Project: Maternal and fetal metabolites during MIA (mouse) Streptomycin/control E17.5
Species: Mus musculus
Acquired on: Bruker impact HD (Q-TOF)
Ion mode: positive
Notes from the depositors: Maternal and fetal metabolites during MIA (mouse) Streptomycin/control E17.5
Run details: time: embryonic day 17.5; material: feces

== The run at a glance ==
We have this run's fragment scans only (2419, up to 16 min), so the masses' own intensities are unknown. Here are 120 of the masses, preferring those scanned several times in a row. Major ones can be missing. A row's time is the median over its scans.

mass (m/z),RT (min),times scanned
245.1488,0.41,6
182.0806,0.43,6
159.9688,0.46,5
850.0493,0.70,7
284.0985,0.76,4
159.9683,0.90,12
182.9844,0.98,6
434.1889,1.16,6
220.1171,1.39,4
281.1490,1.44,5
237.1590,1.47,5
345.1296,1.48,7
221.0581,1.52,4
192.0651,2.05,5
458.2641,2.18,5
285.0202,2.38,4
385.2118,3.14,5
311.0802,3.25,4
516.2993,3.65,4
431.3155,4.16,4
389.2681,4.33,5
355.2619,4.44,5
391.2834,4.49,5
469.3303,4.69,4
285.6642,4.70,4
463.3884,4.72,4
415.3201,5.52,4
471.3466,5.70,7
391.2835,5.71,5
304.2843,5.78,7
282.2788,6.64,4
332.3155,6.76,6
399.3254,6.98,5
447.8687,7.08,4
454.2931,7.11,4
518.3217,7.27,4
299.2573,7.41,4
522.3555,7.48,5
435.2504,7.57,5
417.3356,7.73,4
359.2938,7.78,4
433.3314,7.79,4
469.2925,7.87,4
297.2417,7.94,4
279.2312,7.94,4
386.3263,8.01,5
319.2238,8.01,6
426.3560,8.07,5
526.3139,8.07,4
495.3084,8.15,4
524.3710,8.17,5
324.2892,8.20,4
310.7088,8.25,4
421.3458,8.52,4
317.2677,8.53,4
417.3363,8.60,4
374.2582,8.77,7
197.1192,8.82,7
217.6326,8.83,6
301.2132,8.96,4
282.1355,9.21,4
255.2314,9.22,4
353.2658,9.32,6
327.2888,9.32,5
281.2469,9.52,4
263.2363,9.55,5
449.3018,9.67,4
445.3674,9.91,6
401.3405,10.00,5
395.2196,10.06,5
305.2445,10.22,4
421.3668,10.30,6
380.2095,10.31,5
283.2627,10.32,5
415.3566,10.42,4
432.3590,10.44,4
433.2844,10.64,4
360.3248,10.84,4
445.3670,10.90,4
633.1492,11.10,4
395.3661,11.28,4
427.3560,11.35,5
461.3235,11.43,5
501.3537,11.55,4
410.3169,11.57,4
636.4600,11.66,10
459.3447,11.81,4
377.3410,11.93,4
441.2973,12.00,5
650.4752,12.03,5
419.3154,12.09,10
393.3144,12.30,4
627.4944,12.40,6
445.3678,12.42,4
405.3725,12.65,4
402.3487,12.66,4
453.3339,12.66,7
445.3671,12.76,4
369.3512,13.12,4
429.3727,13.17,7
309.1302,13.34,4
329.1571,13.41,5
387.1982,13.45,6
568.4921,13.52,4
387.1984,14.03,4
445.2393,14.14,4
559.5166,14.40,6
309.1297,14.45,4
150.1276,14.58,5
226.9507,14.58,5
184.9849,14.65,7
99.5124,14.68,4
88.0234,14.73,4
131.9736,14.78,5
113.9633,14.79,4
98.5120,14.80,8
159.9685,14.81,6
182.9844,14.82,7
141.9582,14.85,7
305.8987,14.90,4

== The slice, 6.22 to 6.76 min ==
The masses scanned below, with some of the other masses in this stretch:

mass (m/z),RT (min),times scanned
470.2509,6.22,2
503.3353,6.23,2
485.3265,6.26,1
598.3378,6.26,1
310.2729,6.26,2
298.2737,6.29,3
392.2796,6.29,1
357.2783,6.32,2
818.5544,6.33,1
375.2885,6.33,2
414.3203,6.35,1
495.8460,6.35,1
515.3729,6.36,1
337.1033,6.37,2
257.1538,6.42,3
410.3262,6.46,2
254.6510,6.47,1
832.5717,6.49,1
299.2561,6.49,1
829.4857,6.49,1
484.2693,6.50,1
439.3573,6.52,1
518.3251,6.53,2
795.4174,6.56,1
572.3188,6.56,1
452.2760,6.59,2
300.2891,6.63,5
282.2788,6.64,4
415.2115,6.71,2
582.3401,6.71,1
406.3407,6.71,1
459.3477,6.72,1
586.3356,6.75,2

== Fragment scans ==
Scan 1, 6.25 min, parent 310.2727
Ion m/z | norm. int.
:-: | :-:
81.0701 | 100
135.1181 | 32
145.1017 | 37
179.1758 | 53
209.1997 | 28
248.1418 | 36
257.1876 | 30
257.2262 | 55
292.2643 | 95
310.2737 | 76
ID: Ion formula probably C19H36NO2+.

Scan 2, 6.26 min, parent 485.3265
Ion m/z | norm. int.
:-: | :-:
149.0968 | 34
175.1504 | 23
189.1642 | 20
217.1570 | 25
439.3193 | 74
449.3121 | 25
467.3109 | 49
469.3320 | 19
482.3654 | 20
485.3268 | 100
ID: Ion formula probably C30H45O5+.

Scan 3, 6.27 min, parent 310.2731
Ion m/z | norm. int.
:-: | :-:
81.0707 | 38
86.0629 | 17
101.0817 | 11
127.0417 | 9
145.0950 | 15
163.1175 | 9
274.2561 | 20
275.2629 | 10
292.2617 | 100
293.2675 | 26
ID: Composition C19H36NO2+; not identified further.

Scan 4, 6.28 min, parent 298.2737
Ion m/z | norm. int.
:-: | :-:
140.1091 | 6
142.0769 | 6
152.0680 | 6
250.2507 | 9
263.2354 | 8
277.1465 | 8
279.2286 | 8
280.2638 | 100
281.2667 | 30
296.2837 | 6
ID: C18H36NO2+; most likely C18H35NO2 as [M+H]+. No structure assigned.
Assigned peaks: 263.2354: C18H31O+ (H2O + NH3 lost); 280.2638: C18H34NO+ (H2O lost)

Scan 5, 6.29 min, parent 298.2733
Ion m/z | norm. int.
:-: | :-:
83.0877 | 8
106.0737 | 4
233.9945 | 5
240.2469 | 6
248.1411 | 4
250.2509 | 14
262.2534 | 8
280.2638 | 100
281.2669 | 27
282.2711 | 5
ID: C18H36NO2+; most likely C18H35NO2 as [M+H]+. No structure assigned. This scan alone may not settle the call.
Assigned peaks: 280.2638: C18H34NO+ (H2O lost)

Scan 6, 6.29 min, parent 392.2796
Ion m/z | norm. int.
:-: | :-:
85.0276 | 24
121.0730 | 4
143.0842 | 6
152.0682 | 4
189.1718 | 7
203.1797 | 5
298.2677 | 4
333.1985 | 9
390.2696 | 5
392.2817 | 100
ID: Low-mass fragments fit 85.0276 C4H5O2+.

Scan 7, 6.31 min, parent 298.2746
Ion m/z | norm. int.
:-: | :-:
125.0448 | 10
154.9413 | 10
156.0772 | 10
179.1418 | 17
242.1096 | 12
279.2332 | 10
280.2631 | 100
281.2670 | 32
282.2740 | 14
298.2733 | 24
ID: Ion formula probably C18H36NO2+.
Assigned peaks: 280.2631: C18H34NO+ (H2O lost); 298.2733: C18H36NO2+ precursor

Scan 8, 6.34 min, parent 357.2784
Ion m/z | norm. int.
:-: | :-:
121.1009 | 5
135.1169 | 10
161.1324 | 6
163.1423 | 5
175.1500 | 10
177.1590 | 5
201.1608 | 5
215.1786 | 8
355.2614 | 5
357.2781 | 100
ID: Composition C24H37O2+; not identified further.

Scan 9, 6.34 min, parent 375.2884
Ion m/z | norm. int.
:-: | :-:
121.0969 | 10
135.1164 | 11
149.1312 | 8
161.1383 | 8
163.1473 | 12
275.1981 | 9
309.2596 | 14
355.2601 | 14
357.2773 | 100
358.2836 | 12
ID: Composition C24H39O3+; not identified further. Likely class: Steroids and steroid derivatives.
Assigned peaks: 135.1164: C10H15+; 149.1312: C11H17+; 163.1473: C12H19+; 357.2773: C24H37O2+ (H2O lost)

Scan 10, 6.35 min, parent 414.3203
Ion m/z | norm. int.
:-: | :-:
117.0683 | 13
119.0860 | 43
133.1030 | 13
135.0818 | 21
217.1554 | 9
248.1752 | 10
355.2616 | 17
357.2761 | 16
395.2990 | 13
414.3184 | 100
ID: Ion formula probably C23H44NO5+.

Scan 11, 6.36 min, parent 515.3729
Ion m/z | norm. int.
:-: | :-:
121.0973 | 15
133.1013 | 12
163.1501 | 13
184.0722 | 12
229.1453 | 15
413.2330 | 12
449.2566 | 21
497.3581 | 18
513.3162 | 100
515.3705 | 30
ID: Ion formula probably C32H51O5+. Much of the strong signal is not assigned to this ion.

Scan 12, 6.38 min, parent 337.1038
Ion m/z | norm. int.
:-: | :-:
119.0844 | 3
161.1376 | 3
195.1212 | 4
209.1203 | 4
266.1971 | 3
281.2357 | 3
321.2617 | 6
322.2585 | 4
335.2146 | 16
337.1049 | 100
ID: Not annotated.

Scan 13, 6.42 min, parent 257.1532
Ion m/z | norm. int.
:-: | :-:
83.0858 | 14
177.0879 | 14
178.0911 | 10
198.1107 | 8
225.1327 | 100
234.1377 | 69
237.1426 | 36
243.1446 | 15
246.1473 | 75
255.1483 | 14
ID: Low-mass fragments fit 83.0858 C6H11+.

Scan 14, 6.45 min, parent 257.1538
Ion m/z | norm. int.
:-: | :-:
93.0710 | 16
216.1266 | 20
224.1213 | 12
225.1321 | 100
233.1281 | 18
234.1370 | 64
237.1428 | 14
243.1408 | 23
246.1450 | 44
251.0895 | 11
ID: Not annotated.

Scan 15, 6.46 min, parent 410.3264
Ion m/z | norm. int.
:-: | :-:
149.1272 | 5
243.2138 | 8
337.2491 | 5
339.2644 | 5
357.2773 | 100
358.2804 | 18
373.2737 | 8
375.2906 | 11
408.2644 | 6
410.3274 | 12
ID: [M+NH4]+ of C24H40O4; probably ChenoDeoxyCholic acid, CC(CCC(=O)O)C1CCC2C3C(O)CC4CC(O)CCC4(C)C3CCC12C or a near isomer. Likely class: Steroids and steroid derivatives. This scan alone may not settle the call.
Assigned peaks: 357.2773: C24H37O2+ (2 H2O + NH3 lost); 410.3274: C24H44NO4+ precursor

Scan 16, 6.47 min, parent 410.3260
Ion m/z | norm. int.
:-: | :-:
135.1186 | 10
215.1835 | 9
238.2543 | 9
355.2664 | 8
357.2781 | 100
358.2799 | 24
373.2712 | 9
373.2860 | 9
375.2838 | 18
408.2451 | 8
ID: Composition C24H44NO4+; not identified further. Likely class: Steroids and steroid derivatives.
Assigned peaks: 357.2781: C24H37O2+ (2 H2O + NH3 lost)

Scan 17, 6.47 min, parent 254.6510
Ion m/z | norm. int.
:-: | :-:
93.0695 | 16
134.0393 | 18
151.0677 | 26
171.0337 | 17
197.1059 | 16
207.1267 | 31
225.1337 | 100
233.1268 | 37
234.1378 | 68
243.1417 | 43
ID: Not annotated.

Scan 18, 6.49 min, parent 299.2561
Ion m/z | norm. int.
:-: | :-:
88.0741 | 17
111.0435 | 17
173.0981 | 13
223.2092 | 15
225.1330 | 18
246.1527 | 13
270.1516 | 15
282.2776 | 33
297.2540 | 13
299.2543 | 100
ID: Not annotated.

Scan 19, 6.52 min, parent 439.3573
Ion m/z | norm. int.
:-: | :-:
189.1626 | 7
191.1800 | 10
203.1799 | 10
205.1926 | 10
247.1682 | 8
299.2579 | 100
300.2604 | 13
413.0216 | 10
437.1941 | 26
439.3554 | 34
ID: Composition C30H47O2+; not identified further. This scan alone may not settle the call. Much of the strong signal is not assigned to this ion.

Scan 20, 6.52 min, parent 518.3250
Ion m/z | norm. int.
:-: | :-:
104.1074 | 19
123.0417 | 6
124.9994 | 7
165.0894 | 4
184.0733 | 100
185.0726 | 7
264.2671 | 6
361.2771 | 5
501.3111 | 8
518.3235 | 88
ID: [M+H]+ of LPC 18:3, C26H48NO7P (rule-based lipid annotation). Double-bond position and branching are not determined.
Assigned peaks: 104.1074: C5H14NO+; 124.9994: C2H6O4P+; 184.0733: C5H15NO4P+; 264.2671: C18H34N+; 518.3235: C26H49NO7P+ precursor

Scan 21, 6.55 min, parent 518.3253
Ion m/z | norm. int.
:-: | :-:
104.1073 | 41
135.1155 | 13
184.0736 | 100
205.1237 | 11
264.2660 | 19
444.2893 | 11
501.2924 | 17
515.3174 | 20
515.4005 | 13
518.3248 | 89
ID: [M+H]+ of LPC 18:3, C26H48NO7P (rule-based lipid annotation). The chain is known only by its carbons and double bonds.
Assigned peaks: 104.1073: C5H14NO+; 135.1155: C10H15+; 184.0736: C5H15NO4P+; 518.3248: C26H49NO7P+ precursor

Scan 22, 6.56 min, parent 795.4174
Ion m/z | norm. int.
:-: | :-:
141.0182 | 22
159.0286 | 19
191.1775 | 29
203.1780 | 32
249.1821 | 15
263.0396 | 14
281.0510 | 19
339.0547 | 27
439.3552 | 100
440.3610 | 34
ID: Tentatively Betavulgaroside IV, CC1(C)CCC2(C(=O)O)CCC3(C)C(=CCC4C5(C)CCC(OC6OC(C(=O)O)C(O)C(OC(OCC(=O)O)C(O)C(=O)O)C6O)C(C)(C)C5CCC43C)C2C1 or a related isomer (C41H62O15, [M+H]+).
Assigned peaks: 141.0182: C6H5O4+; 159.0286: C6H7O5+; 203.1780: C15H23+; 263.0396: C9H11O9+; 339.0547: C11H15O12+; 439.3552: C30H47O2+

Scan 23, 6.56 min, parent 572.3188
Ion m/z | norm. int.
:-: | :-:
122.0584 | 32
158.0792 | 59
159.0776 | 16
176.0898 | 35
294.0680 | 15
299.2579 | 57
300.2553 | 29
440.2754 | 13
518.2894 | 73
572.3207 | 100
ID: Losses from the precursor: C5H8O4 to 440.2754.

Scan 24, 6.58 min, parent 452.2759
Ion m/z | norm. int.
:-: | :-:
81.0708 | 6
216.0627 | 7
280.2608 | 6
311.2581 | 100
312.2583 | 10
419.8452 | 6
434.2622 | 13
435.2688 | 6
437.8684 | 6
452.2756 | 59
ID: Fragments are those of a lysophosphatidylethanolamine. Mass fits LPE 16:1, C21H42NO7P, as [M+H]+.
Assigned peaks: 216.0627: C5H15NO6P+; 311.2581: C19H35O3+; 452.2756: C21H43NO7P+ precursor

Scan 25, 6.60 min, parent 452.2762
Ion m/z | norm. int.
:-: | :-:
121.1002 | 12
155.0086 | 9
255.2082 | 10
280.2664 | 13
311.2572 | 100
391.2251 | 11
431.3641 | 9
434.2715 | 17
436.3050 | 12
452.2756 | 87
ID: LPE 16:1, C21H42NO7P, [M+H]+; lysophosphatidylethanolamine by its class-specific fragments.
Assigned peaks: 121.1002: C9H13+; 311.2572: C19H35O3+; 452.2756: C21H43NO7P+ precursor

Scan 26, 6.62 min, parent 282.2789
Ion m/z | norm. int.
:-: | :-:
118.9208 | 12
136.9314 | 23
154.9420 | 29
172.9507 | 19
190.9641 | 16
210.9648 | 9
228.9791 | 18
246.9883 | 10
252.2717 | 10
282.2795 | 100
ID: Ion formula probably C18H36NO+. This scan alone may not settle the call. Much of the strong signal is not assigned to this ion.

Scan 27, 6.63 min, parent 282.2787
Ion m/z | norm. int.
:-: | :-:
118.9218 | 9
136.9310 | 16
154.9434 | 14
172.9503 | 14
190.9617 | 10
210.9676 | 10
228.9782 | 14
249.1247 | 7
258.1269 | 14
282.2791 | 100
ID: Ion formula probably C18H36NO+. This scan alone may not settle the call.

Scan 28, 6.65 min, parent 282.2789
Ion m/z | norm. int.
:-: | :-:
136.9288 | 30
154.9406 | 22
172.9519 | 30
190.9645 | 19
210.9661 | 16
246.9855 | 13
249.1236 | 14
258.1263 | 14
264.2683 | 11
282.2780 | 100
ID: Ion formula probably C18H36NO+. This scan alone may not settle the call. Much of the strong signal is not assigned to this ion.

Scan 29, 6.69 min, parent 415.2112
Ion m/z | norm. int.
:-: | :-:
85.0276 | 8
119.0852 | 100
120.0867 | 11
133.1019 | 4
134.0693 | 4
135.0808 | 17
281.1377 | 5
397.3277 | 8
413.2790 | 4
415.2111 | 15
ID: Composition C24H31O6+; not identified further.
Assigned peaks: 85.0276: C4H5O2+; 119.0852: C9H11+; 135.0808: C9H11O+; 281.1377: C15H21O5+; 415.2111: C24H31O6+ precursor

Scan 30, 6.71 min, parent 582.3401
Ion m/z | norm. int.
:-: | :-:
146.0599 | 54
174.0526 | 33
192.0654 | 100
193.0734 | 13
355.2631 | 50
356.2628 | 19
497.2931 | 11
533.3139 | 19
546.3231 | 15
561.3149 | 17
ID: Ion formula probably C34H48NO7+. This scan alone may not settle the call.
Assigned peaks: 146.0599: C9H8NO+; 192.0654: C10H10NO3+; 193.0734: C10H11NO3+•; 355.2631: C24H35O2+; 533.3139: C33H43NO5+•

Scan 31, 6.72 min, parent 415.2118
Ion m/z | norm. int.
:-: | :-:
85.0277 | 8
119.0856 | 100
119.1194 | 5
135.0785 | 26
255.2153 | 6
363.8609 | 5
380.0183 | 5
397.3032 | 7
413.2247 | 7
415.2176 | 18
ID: Composition C24H31O6+; not identified further. This scan alone may not settle the call.
Assigned peaks: 85.0277: C4H5O2+; 119.0856: C9H11+

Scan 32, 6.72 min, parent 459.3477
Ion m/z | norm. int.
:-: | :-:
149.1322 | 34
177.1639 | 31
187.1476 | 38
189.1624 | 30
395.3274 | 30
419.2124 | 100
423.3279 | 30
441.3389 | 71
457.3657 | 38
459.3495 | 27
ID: Ion formula probably C29H47O4+. Much of the strong signal is not assigned to this ion.

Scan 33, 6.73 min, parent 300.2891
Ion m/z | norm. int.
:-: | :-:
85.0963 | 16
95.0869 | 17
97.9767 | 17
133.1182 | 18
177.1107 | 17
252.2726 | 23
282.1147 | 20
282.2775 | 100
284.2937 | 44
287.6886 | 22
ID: Composition C18H38NO2+; not identified further.

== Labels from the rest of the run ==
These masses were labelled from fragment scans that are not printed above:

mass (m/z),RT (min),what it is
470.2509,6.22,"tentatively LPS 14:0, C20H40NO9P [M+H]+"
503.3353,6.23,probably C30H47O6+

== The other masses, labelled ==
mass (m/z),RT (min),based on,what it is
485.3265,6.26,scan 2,tentatively C30H45O5+
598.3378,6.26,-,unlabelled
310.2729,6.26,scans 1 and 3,tentatively C19H36NO2+
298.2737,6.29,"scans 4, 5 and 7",probably C18H35NO2 [M+H]+
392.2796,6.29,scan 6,unlabelled
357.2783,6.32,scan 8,probably C24H37O2+
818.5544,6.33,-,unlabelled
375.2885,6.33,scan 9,C24H39O3+
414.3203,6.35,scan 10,tentatively C23H44NO5+
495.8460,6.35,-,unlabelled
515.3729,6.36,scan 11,tentatively C32H51O5+ (the spectrum may be mixed)
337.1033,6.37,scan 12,unlabelled
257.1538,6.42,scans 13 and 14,unlabelled
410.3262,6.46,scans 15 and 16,"likely ChenoDeoxyCholic acid or an isomer, C24H40O4 [M+NH4]+"
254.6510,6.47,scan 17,unlabelled
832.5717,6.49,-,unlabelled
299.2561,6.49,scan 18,unlabelled
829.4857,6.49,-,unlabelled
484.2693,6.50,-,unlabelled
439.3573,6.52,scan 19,probably C30H47O2+ (the spectrum may be mixed)
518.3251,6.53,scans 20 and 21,"LPC 18:3, C26H48NO7P [M+H]+"
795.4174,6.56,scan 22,"tentatively Betavulgaroside IV or an isomer, C41H62O15 [M+H]+"
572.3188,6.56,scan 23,unlabelled
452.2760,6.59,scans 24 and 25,"LPE 16:1, C21H42NO7P [M+H]+"
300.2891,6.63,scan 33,probably C18H38NO2+
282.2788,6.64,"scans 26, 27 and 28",tentatively C18H36NO+ (the spectrum may be mixed)
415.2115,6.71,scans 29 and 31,C24H31O6+
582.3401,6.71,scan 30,tentatively C34H48NO7+
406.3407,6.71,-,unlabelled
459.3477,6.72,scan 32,tentatively C29H47O4+ (the spectrum may be mixed)
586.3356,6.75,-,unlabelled